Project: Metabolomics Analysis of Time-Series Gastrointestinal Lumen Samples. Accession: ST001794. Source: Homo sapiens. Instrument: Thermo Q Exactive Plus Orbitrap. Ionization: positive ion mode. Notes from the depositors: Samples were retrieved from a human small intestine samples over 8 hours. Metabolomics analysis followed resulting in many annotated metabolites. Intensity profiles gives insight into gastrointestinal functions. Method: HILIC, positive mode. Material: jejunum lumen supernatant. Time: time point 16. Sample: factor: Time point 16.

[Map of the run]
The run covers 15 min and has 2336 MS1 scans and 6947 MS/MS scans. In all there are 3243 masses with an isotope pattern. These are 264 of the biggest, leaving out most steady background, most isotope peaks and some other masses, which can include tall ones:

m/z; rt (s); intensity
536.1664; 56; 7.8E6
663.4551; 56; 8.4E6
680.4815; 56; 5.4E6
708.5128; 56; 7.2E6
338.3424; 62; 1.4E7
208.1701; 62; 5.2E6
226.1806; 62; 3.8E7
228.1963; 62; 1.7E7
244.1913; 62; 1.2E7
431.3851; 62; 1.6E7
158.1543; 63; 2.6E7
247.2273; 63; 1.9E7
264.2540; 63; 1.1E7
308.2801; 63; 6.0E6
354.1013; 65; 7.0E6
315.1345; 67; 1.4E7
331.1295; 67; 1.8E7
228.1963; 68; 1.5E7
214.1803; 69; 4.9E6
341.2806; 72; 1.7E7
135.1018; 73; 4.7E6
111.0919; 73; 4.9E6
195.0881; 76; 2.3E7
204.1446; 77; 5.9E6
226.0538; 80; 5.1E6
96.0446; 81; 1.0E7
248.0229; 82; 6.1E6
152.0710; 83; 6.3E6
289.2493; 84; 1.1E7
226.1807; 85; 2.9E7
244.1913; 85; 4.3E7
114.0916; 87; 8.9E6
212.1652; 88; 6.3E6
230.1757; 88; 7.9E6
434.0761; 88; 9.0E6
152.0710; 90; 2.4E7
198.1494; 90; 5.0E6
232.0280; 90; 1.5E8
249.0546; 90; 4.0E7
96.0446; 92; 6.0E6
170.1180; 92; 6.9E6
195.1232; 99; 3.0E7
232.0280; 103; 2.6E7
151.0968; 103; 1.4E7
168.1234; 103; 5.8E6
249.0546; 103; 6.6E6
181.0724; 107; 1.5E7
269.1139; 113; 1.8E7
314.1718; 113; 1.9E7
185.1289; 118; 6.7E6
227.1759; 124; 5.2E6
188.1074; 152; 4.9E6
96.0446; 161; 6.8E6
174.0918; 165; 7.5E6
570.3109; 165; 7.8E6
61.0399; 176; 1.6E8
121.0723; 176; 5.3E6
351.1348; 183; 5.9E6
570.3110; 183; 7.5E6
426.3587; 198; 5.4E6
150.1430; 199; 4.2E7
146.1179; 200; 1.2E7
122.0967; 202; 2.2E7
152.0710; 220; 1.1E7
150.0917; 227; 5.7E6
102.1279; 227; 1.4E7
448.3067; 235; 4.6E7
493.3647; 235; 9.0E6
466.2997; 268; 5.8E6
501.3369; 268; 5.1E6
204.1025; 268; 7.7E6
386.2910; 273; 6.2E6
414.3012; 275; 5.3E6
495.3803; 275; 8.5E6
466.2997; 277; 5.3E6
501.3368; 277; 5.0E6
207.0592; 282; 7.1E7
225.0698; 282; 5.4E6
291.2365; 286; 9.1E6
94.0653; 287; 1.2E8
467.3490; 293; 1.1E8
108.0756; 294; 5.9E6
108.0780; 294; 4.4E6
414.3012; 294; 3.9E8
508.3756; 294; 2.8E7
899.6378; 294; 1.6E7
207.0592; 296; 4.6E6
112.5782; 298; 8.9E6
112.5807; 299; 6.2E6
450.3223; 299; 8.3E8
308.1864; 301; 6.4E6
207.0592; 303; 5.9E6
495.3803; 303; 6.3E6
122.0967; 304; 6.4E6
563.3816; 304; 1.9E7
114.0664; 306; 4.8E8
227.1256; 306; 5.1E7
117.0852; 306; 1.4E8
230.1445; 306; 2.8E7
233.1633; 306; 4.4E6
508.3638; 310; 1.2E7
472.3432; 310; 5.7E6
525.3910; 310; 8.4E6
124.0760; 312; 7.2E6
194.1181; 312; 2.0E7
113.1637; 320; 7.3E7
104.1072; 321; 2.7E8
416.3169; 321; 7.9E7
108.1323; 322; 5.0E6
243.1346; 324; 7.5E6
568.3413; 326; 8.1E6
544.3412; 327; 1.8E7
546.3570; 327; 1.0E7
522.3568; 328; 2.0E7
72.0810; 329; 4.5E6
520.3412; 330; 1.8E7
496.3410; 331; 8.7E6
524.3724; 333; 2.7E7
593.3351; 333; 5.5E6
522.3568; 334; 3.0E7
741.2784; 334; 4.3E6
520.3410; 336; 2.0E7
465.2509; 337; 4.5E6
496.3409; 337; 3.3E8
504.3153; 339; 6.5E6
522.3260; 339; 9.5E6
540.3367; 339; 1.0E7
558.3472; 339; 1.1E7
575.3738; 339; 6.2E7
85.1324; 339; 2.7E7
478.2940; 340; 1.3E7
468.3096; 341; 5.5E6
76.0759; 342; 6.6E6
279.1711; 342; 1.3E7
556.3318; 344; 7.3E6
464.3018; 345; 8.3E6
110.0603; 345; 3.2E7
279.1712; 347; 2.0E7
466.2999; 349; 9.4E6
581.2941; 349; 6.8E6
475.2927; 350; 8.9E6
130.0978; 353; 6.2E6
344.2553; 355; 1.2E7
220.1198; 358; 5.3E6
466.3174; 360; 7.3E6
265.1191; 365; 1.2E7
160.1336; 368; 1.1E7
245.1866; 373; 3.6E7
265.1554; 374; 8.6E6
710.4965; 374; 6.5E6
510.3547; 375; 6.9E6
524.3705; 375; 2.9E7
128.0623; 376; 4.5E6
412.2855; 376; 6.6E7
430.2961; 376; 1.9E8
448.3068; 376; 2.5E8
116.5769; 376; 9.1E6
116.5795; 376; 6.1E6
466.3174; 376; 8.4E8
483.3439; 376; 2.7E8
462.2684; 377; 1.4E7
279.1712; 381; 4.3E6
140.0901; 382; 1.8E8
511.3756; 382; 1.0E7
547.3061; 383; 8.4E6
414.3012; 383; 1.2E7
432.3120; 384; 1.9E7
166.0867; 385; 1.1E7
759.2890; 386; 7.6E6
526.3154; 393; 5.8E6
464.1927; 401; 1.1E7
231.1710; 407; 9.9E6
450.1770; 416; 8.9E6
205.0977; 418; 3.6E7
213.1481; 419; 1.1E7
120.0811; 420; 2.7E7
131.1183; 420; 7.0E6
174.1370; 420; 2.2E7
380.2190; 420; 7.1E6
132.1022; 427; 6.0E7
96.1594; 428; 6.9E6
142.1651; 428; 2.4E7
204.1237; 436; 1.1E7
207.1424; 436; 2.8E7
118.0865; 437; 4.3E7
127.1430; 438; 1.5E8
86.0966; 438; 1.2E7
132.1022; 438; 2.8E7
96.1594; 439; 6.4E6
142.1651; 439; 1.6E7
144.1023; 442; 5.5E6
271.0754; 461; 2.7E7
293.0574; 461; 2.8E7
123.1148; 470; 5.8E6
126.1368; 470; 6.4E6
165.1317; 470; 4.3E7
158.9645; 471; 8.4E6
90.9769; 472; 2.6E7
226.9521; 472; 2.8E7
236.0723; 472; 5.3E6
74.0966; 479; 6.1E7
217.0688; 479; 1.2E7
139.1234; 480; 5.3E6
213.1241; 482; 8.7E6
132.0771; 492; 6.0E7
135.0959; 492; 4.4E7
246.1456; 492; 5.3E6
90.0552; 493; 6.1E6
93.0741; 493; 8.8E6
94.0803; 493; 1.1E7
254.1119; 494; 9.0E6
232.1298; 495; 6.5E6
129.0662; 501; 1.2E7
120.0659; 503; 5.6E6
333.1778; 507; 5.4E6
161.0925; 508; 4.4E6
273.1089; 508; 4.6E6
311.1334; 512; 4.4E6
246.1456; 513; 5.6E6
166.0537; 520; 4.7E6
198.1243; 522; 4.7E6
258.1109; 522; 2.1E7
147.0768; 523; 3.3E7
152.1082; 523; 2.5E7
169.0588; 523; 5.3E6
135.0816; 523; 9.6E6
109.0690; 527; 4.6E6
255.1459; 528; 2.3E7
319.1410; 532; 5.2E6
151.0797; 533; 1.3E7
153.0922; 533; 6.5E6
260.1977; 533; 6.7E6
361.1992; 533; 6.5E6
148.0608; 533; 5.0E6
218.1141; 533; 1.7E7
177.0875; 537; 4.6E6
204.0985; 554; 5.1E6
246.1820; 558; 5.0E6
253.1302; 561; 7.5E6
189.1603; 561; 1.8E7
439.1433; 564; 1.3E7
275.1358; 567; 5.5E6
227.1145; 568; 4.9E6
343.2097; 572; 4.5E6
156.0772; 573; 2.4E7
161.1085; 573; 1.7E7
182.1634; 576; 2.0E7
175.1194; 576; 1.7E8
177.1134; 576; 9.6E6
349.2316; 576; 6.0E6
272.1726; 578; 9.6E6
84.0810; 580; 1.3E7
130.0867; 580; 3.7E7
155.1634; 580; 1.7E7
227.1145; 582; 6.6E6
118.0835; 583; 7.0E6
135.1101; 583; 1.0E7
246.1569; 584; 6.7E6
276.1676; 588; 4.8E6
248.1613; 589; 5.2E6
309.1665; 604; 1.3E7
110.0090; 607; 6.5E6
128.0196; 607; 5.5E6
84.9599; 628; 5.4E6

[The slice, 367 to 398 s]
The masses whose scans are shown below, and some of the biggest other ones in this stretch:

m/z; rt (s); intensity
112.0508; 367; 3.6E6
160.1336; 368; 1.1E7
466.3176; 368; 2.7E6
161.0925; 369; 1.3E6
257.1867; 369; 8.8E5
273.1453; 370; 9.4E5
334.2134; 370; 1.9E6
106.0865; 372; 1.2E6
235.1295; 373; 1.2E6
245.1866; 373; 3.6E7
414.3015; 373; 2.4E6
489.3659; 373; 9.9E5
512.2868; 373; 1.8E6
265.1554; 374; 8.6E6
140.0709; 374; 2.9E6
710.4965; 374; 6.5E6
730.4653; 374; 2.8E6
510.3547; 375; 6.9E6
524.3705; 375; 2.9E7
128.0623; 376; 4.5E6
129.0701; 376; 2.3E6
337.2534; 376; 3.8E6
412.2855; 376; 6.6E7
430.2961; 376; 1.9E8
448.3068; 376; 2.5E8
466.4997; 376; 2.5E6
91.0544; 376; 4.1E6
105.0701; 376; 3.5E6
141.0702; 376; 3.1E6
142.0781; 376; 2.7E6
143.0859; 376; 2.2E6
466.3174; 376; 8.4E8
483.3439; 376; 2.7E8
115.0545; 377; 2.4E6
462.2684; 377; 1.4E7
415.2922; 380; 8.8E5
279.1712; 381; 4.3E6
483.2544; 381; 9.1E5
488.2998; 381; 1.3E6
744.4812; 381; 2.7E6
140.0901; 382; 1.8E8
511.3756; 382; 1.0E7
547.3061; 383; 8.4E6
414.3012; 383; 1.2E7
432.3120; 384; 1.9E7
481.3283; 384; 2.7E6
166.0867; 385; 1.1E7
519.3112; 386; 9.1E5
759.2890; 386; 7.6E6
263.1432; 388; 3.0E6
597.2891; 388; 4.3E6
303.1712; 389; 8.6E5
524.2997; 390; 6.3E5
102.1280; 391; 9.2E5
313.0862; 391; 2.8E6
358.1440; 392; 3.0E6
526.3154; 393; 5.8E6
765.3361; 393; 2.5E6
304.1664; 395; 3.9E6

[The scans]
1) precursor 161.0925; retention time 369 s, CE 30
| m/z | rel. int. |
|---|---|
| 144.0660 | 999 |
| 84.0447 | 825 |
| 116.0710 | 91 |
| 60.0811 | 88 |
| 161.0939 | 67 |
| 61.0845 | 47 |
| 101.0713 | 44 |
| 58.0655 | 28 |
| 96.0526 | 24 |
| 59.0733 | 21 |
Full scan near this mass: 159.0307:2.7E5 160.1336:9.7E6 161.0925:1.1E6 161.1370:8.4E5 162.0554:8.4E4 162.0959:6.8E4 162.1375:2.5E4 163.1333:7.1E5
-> Ion formula C6H13N2O3+; adduct and structure open. Confidence 1.00. Class: Carboxylic acids and derivatives.
Assigned peaks: 60.0811 C3H10N+; 84.0447 C4H6NO+ (C2H7NO2 lost); 101.0713 C4H9N2O+ (C2H4O2 lost); 116.0710 C5H10NO2+ (CH3NO lost); 144.0660 C6H10NO3+ (NH3 lost); 161.0939 C6H13N2O3+ precursor

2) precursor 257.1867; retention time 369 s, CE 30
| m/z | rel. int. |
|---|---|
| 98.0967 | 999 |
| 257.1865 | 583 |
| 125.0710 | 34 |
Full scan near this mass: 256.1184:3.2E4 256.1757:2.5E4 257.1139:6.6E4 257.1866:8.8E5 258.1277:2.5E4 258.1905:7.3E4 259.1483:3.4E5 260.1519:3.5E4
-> Ion C13H25N2O3+, likely [M+H]+ of C13H24N2O3; structure open. Confidence 0.72.
Assigned peaks: 98.0967 C6H12N+; 257.1865 C13H25N2O3+ precursor

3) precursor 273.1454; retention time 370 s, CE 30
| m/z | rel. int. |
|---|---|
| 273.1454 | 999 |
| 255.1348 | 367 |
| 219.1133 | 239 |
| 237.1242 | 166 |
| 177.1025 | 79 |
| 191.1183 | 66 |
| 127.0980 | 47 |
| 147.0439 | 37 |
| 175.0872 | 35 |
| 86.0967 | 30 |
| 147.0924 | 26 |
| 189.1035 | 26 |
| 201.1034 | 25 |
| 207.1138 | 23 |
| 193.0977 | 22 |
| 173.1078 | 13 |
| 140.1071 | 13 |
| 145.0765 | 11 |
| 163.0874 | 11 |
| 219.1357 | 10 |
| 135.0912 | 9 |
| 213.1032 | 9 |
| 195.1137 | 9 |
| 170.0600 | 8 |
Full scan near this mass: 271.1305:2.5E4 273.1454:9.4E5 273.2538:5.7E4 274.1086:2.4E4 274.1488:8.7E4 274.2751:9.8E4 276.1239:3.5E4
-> Ion C12H21N2O5+, likely [M+H]+ of C12H20N2O5; structure open. Confidence 0.97. Class: Diazines.
Assigned peaks: 86.0967 C5H12N+; 147.0439 C9H7O2+; 147.0924 C9H11N2+; 175.0872 C10H11N2O+; 177.1025 C10H13N2O+; 189.1035 C11H13N2O+; 191.1183 C11H15N2O+; 193.0977 C10H13N2O2+; 201.1034 C12H13N2O+; 207.1138 C11H15N2O2+; 219.1133 C12H15N2O2+ (3 H2O lost); 237.1242 C12H17N2O3+ (2 H2O lost); 255.1348 C12H19N2O4+ (H2O lost); 273.1454 C12H21N2O5+ precursor
Possible structures for C12H20N2O5 [M+H]+ (probability): 4-[5-(3,4-dihydroxybutyl)pyrazin-2-yl]butane-1,2,3-triol, OCC(O)CCc1cnc(CC(O)C(O)CO)cn1: 0.22; 1-[6-(4-hydroxybutyl)pyrazin-2-yl]butane-1,2,3,4-tetrol, OCCCCc1cncc(C(O)C(O)C(O)CO)n1: 0.06; 4-[6-(2,3-dihydroxybutyl)pyrazin-2-yl]butane-1,2,3-triol, CC(O)C(O)Cc1cncc(CC(O)C(O)CO)n1: 0.04; 4-[5-(2,3-dihydroxybutyl)pyrazin-2-yl]butane-1,2,3-triol, CC(O)C(O)Cc1cnc(CC(O)C(O)CO)cn1: 0.03; other: 0.65

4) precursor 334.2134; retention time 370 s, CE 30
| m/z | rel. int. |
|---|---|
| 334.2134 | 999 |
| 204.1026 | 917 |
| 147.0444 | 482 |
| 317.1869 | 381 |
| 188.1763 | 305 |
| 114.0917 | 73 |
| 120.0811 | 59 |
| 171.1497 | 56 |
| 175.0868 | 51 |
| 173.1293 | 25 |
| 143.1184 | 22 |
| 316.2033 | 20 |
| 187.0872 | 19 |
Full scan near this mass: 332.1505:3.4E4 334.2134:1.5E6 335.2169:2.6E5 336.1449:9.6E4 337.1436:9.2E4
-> Ion C18H28N3O3+, likely [M+H]+ of C18H27N3O3; structure open. Confidence 0.94.
Assigned peaks: 114.0917 C6H12NO+; 120.0811 C8H10N+; 147.0444 C9H7O2+; 171.1497 C9H19N2O+; 175.0868 C10H11N2O+; 188.1763 C9H22N3O+; 204.1026 C12H14NO2+; 317.1869 C18H25N2O3+ (NH3 lost); 334.2134 C18H28N3O3+ precursor
Possible structures for C18H27N3O3 [M+H]+ (probability): CC(=O)NCCCCNCCCNC(=O)C=Cc1ccc(O)cc1 (in silico): 0.16; CC(=O)NCCCNCCCCNC(=O)C=Cc1ccc(O)cc1 (in silico): 0.08; other: 0.76

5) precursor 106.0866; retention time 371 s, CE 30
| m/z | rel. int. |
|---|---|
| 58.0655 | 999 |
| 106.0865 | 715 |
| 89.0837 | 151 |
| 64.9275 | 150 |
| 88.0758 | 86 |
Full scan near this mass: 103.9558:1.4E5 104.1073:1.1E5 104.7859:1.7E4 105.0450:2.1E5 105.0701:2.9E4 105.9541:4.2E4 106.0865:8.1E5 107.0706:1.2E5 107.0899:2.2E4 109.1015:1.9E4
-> Ion C4H12NO2+, likely [M+H]+ of C4H11NO2; structure open. Confidence 0.92.
Assigned peaks: 58.0655 C3H8N+ (CH4O2 lost); 88.0758 C4H10NO+ (H2O lost); 106.0865 C4H12NO2+ precursor
Possible structures for C4H11NO2 [M+H]+ (probability): 2-hydroxy-N,N-dimethylethanamine oxide, C[N+](C)([O-])CCO: 0.49; other: 0.51

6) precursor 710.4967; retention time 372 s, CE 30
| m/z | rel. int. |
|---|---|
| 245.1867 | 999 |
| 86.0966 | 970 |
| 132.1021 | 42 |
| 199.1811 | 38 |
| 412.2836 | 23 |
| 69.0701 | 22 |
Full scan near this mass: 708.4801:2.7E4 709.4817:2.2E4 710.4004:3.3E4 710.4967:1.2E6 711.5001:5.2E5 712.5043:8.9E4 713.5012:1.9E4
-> Tentative formulas, best first: C38H68N3O9+, score 0.88. Top candidate: [M+H]+ of C38H67N3O9. If C38H68N3O9+: assigned ions: 245.1867 C12H25N2O3+, 132.1021 C6H14NO2+, 86.0966 C5H12N+.

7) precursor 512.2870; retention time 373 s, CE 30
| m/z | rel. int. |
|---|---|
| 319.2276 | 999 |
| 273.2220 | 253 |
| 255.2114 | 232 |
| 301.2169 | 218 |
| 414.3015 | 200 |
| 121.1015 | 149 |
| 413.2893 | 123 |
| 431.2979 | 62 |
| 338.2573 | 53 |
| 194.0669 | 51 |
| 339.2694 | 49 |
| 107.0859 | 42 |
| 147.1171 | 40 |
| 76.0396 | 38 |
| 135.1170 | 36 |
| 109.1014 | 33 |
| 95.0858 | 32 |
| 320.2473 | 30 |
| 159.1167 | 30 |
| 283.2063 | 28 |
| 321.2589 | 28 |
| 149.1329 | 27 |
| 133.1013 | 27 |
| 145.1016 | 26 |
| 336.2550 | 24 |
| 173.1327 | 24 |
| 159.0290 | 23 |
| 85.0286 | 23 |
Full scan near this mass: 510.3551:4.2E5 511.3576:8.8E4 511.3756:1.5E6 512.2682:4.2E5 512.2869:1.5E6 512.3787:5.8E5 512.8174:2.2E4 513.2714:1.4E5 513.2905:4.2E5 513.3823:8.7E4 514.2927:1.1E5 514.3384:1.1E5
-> Ion C26H42NO9+, likely [M+NH4]+ of C26H38O9; structure open. Confidence 0.92.
Assigned peaks: 107.0859 C8H11+; 121.1015 C9H13+; 147.1171 C11H15+; 194.0669 C6H12NO6+; 255.2114 C19H27+; 273.2220 C19H29O+; 301.2169 C20H29O2+; 319.2276 C20H31O3+; 339.2694 C24H35O+

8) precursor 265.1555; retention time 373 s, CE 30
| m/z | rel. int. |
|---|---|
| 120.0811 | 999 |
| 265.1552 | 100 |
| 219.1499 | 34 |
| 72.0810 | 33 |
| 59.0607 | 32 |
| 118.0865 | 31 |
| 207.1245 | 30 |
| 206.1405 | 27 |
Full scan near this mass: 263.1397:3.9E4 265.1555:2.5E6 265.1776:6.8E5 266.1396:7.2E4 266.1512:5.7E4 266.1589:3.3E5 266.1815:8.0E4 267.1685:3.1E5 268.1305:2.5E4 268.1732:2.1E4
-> Ion formula C14H21N2O3+; adduct and structure open. Confidence 1.00. Class: Carboxylic acids and derivatives.
Assigned peaks: 120.0811 C8H10N+; 265.1552 C14H21N2O3+ precursor

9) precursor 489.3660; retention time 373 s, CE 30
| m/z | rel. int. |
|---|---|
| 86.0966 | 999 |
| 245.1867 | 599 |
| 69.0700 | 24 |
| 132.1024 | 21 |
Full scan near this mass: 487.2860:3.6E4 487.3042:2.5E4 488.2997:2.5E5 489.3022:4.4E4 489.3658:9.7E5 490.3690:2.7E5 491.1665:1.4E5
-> Ion formula C24H49N4O6+; adduct and structure open. Confidence 0.99. Class: Carboxylic acids and derivatives.
Assigned peaks: 86.0966 C5H12N+; 245.1867 C12H25N2O3+

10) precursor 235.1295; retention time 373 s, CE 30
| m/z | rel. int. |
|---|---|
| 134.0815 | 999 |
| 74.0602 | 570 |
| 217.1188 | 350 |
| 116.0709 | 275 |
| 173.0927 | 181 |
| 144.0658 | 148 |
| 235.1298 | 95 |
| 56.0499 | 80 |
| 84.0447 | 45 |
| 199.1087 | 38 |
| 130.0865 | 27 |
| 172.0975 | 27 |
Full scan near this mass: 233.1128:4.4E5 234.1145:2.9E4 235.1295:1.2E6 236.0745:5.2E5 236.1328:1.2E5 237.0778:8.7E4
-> Ion C9H19N2O5+, likely [M+H]+ of C9H18N2O5; structure open. Confidence 0.99. Class: Carboxylic acids and derivatives.
Assigned peaks: 56.0499 C3H6N+; 74.0602 C3H8NO+; 84.0447 C4H6NO+; 116.0709 C5H10NO2+; 134.0815 C5H12NO3+; 144.0658 C6H10NO3+ (C3H9NO2 lost); 173.0927 C7H13N2O3+ (C2H6O2 lost); 217.1188 C9H17N2O4+ (H2O lost); 235.1298 C9H19N2O5+ precursor
Possible structures for C9H18N2O5 [M+H]+ (probability): COC(=O)C(NC(=O)C(N)C(C)O)C(C)O (in silico): 0.13; other: 0.87

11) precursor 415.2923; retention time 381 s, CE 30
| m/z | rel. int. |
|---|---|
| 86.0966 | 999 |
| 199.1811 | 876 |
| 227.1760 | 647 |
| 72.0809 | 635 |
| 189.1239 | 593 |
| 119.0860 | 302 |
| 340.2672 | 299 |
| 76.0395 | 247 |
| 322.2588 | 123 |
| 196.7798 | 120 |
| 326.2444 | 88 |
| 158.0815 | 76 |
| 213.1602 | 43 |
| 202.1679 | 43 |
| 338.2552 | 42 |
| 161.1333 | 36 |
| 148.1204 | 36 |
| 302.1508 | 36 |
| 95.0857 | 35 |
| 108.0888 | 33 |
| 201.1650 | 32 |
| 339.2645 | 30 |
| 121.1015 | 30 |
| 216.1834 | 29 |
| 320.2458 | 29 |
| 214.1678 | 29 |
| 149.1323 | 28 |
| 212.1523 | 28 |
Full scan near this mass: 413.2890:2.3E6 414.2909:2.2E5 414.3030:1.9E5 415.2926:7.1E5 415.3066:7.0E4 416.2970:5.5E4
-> Tentative formulas, best first: C20H39N4O5+, score 0.58. Top candidate: [M+H]+ of C20H38N4O5. If C20H39N4O5+: assigned ions: 326.2444 C17H32N3O3+, 322.2588 C16H36NO5+, 227.1760 C12H23N2O2+, 213.1602 C11H21N2O2+, 199.1811 C11H23N2O+, 189.1239 C8H17N2O3+, 158.0815 C7H12NO3+, 119.0860 C9H11+, 86.0966 C5H12N+, 76.0395 C2H6NO2+, 72.0809 C4H10N+.

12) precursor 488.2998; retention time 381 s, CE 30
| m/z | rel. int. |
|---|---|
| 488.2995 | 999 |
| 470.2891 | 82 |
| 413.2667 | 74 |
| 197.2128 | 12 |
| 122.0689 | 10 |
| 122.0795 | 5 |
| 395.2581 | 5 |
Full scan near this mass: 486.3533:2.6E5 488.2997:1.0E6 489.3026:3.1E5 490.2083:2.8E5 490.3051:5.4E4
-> [M+Na]+ of C26H43NO6; probably glycocholic acid, CC(CCC(=O)NCC(=O)O)C1CCC2C3C(O)CC4CC(O)CCC4(C)C3CC(O)C12C or a near isomer. Confidence 0.77. Class: Steroids and steroid derivatives.
Assigned peaks: 395.2581 C26H35O3+; 413.2667 C24H38NaO4+ (C2H5NO2 lost); 470.2891 C26H41NNaO5+ (H2O lost); 488.2995 C26H43NNaO6+ precursor
Possible structures for C26H43NO6 [M+Na]+ (probability): glycocholic acid, CC(CCC(=O)NCC(=O)O)C1CCC2C3C(O)CC4CC(O)CCC4(C)C3CC(O)C12C: 0.37; CC(CCC(=O)NCC(=O)O)C1CCC2C3CC(O)C4CC(O)CCC4(C)C3CC(O)C12C: 0.11; CC(CCC(=O)NCC(=O)O)C1CCC2C3(O)CCC4CC(O)CCC4(C)C3CC(O)C12C: 0.05; other: 0.47

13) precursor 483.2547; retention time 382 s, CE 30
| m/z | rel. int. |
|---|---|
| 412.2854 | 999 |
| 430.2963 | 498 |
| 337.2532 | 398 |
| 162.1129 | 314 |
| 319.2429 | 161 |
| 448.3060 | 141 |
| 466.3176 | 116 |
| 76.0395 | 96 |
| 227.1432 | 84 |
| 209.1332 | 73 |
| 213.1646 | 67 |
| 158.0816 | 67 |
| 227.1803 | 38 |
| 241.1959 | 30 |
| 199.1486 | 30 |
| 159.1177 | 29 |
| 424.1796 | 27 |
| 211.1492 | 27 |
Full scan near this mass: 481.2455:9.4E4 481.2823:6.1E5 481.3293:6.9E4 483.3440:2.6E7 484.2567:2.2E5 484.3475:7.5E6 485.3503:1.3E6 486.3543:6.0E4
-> Fragments with one fitting formula: 162.1129 C7H16NO3+, 158.0816 C7H12NO3+, 76.0395 C2H6NO2+. The spectrum may be mixed.

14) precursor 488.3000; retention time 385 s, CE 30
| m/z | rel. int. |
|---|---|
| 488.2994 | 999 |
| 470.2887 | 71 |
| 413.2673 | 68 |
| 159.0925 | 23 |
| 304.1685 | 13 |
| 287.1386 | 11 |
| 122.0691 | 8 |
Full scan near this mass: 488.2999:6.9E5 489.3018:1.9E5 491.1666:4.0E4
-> Ion C26H43NNaO6+, likely [M+Na]+ of C26H43NO6; structure open. Confidence 0.98. Class: Steroids and steroid derivatives.
Assigned peaks: 304.1685 C18H24O4+•; 413.2673 C24H38NaO4+ (C2H5NO2 lost); 470.2887 C26H41NNaO5+ (H2O lost); 488.2994 C26H43NNaO6+ precursor
Possible structures for C26H43NO6 [M+Na]+ (probability): CC(CCC(=O)NCC(=O)O)C1CCC2C3CC(O)C4CC(O)CCC4(C)C3CC(O)C12C: 0.12; CC(CCC(=O)NCC(=O)O)C1CCC2C3(O)CCC4CC(O)CCC4(C)C3CC(O)C12C: 0.06; glycocholic acid, CC(CCC(=O)NCC(=O)O)C1CCC2C3C(O)CC4CC(O)CCC4(C)C3CC(O)C12C: 0.04; other: 0.78

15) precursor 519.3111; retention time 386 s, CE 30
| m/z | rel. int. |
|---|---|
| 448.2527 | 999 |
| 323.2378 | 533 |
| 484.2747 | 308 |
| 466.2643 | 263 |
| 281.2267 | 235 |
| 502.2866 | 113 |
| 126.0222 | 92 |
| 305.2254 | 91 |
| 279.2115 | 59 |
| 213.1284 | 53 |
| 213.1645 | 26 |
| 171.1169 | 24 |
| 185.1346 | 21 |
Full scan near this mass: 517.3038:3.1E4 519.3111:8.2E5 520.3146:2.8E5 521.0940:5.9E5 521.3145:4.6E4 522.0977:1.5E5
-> [M+NH4]+ of C25H43NO7S; probably CC(CC(=O)NCCS(=O)(=O)O)C1CCC2C3C(O)CC4CC(O)CCC4(C)C3CC(O)C12C or a near isomer. Confidence 0.83. Class: Steroids and steroid derivatives.
Assigned peaks: 126.0222 C2H8NO3S+; 213.1284 C15H17O+; 281.2267 C21H29+; 448.2527 C25H38NO4S+; 466.2643 C25H40NO5S+ (2 H2O + NH3 lost); 484.2747 C25H42NO6S+ (H2O + NH3 lost)
Possible structures for C25H43NO7S [M+NH4]+ (probability): CC(CC(=O)NCCS(=O)(=O)O)C1CCC2C3C(O)CC4CC(O)CCC4(C)C3CC(O)C12C: 0.46; CC12CCC(O)CC1CC(O)C1C2CC(O)C2(C)C(CCCC(=O)NCCS(=O)(=O)O)CCC12: 0.12; other: 0.42

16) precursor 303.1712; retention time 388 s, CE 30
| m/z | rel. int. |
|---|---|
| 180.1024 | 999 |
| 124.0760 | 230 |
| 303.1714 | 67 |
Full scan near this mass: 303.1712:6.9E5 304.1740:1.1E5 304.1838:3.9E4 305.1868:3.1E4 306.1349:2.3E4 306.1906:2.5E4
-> Ion formula probably C17H23N2O3+. Confidence 0.53.
Assigned peaks: 124.0760 C7H10NO+; 180.1024 C10H14NO2+; 303.1714 C17H23N2O3+ precursor

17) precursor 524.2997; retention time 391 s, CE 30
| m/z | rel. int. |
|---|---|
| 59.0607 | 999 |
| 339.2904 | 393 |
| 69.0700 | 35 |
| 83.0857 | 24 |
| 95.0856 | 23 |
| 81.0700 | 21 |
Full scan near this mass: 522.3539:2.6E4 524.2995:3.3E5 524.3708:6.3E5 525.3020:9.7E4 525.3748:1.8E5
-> Ion formula C24H47NO9P+; adduct and structure open. Much of the strong signal is not assigned to this ion. The spectrum may be mixed.

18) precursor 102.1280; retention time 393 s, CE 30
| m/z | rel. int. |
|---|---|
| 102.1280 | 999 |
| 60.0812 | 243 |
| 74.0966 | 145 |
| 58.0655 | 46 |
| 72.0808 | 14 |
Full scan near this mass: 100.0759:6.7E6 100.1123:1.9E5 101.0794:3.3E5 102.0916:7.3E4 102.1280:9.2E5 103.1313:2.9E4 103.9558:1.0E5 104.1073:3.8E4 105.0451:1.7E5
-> Ion formula C6H16N+; adduct and structure open. Confidence 1.00. Class: Organonitrogen compounds.
Assigned peaks: 58.0655 C3H8N+ (C3H8 lost); 60.0812 C3H10N+ (C3H6 lost); 72.0808 C4H10N+ (C2H6 lost); 74.0966 C4H12N+ (C2H4 lost); 102.1280 C6H16N+ precursor

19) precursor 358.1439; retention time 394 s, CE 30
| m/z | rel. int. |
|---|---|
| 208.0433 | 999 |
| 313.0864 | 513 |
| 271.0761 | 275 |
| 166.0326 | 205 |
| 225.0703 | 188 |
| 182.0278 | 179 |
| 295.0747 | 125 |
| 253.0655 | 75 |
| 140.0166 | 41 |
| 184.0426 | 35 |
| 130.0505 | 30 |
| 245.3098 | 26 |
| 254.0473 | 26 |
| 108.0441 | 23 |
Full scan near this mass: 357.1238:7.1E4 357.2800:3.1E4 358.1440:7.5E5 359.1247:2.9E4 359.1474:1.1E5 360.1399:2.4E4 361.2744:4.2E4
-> Ion formula probably C15H24N3O5S+. Confidence 0.70. Class: Carboxylic acids and derivatives.
Assigned peaks: 140.0166 C6H6NOS+; 166.0326 C8H8NOS+; 182.0278 C8H8NO2S+; 208.0433 C10H10NO2S+; 225.0703 C10H13N2O2S+; 253.0655 C11H13N2O3S+; 271.0761 C11H15N2O4S+ (C4H9NO lost); 295.0747 C13H15N2O4S+; 313.0864 C13H17N2O5S+ (C2H7N lost)
Possible structures for C15H20N2O5S [M+NH4]+ (probability): CCOC(=O)C(CSc1cc(NC(C)=O)ccc1O)NC(C)=O (in silico): 0.11; other: 0.89

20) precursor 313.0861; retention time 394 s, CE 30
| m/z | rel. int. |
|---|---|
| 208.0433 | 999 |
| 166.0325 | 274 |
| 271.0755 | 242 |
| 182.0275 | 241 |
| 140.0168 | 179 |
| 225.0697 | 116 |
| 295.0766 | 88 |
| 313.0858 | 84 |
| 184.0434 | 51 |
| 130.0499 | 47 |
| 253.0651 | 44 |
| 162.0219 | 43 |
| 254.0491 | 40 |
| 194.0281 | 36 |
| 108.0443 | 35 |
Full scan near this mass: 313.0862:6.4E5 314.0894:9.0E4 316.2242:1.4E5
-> Appears at about the same time as scan 19, whose fragments include this mass, so it may be a piece formed before the scan. Going by this scan only: Ion formula C13H17N2O5S+; adduct and structure open. Confidence 1.00. Class: Carboxylic acids and derivatives.
Assigned peaks: 130.0499 C5H8NO3+; 140.0168 C6H6NOS+; 162.0219 C5H8NO3S+; 166.0325 C8H8NOS+; 182.0275 C8H8NO2S+; 184.0434 C8H10NO2S+; 208.0433 C10H10NO2S+; 225.0697 C10H13N2O2S+ (C3H4O3 lost); 253.0651 C11H13N2O3S+ (C2H4O2 lost); 254.0491 C11H12NO4S+ (C2H5NO lost); 271.0755 C11H15N2O4S+ (C2H2O lost); 313.0858 C13H17N2O5S+ precursor

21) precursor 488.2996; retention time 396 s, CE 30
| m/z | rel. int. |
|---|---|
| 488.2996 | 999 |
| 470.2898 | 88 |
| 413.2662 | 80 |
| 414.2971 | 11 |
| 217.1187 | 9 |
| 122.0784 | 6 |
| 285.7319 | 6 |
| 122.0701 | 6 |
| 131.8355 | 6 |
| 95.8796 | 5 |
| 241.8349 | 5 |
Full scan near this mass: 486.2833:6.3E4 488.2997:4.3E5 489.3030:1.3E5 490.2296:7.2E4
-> [M+Na]+ of C26H43NO6: glycocholic acid, CC(CCC(=O)NCC(=O)O)C1CCC2C3C(O)CC4CC(O)CCC4(C)C3CC(O)C12C, or an isomer much like it. Confidence 0.96. Class: Steroids and steroid derivatives.
Assigned peaks: 413.2662 C24H38NaO4+ (C2H5NO2 lost); 470.2898 C26H41NNaO5+ (H2O lost); 488.2996 C26H43NNaO6+ precursor
Possible structures for C26H43NO6 [M+Na]+ (probability): glycocholic acid, CC(CCC(=O)NCC(=O)O)C1CCC2C3C(O)CC4CC(O)CCC4(C)C3CC(O)C12C: 0.35; glycohyocholic acid, CC(CCC(=O)NCC(=O)O)C1CCC2C3C(O)C(O)C4CC(O)CCC4(C)C3CCC12C: 0.08; CC(CCC(=O)NCC(=O)O)C1CCC2C3CC(O)C4CC(O)CCC4(C)C3CC(O)C12C: 0.07; CC(CCC(=O)NCC(=O)O)C1CCC2C3(O)CCC4CC(O)CCC4(C)C3CC(O)C12C: 0.05; other: 0.45

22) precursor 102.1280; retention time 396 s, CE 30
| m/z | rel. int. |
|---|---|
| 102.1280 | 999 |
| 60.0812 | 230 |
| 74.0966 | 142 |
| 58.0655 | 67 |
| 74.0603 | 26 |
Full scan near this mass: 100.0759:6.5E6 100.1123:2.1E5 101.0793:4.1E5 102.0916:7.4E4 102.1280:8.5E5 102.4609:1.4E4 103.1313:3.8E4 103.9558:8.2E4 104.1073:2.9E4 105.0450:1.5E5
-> Ion formula C6H16N+; adduct and structure open. Confidence 1.00. Class: Organonitrogen compounds.
Assigned peaks: 58.0655 C3H8N+ (C3H8 lost); 60.0812 C3H10N+ (C3H6 lost); 74.0966 C4H12N+ (C2H4 lost); 102.1280 C6H16N+ precursor

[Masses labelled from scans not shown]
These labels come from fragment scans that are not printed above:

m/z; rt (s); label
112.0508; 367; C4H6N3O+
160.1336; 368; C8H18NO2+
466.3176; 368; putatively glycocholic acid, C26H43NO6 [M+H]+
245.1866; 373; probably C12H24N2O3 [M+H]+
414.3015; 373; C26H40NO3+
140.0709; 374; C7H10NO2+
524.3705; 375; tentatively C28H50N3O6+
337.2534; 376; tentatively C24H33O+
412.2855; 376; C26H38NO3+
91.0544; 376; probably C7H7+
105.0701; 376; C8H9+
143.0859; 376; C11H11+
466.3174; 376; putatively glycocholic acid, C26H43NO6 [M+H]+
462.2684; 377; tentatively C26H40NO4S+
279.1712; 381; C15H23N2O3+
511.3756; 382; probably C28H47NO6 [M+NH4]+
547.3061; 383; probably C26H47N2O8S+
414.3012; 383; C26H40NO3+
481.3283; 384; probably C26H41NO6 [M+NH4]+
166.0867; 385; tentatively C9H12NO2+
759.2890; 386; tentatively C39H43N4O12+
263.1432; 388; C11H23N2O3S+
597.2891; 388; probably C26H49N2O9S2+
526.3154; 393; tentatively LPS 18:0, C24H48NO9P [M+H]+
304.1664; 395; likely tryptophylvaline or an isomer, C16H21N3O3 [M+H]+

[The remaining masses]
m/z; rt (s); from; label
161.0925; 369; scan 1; C6H13N2O3+
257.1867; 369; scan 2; probably C13H24N2O3 [M+H]+
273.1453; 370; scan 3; probably C12H20N2O5 [M+H]+
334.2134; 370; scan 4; probably C18H27N3O3 [M+H]+
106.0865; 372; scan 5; probably C4H11NO2 [M+H]+
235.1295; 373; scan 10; probably C9H18N2O5 [M+H]+
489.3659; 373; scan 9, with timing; probably [2M+H]+ of the molecule that gives 245.1866 (C12H24N2O3)
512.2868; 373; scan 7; probably C26H38O9 [M+NH4]+
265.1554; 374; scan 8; C14H21N2O3+
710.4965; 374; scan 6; unknown
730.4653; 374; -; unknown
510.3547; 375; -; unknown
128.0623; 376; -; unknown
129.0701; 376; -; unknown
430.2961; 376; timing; probably [M+H-2H2O]+ of the molecule that gives 466.3174 (putatively glycocholic acid)
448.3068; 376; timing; probably [M+H-H2O]+ of the molecule that gives 466.3174 (putatively glycocholic acid)
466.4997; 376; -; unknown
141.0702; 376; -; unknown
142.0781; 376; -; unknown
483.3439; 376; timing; probably [M+NH4]+ of the molecule that gives 466.3174 (putatively glycocholic acid)
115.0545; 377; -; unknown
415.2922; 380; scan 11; unknown
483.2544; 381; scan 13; unknown
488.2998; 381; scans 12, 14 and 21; likely glycocholic acid or an isomer, C26H43NO6 [M+Na]+
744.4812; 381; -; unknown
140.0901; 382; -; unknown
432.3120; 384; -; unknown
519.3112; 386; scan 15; likely CC(CC(=O)NCCS(=O)(=O)O)C1CCC2C3C(O)CC4CC(O)CCC4(C)C3CC(O)C12C or an isomer, C25H43NO7S [M+NH4]+
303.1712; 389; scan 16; tentatively C17H23N2O3+
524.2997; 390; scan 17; probably C24H47NO9P+ (the spectrum may be mixed)
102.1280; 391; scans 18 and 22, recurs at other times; C6H16N+ (perhaps background, or a peak's tail)
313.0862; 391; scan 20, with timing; C13H17N2O5S+, probably an in-source fragment of the molecule that gives 358.1440 (tentatively C15H24N3O5S+)
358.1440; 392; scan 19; tentatively C15H24N3O5S+
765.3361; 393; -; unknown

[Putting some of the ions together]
- At 373 s, 2 masses probably come from one molecule, C12H24N2O3: 245.1866 [M+H]+ and 489.3659 [2M+H]+.
- At 376 s, 4 masses probably come from one molecule, putatively glycocholic acid (C26H43NO6): 466.3174 [M+H]+, 483.3439 [M+NH4]+, 448.3068 [M+H-H2O]+ and 430.2961 [M+H-2H2O]+.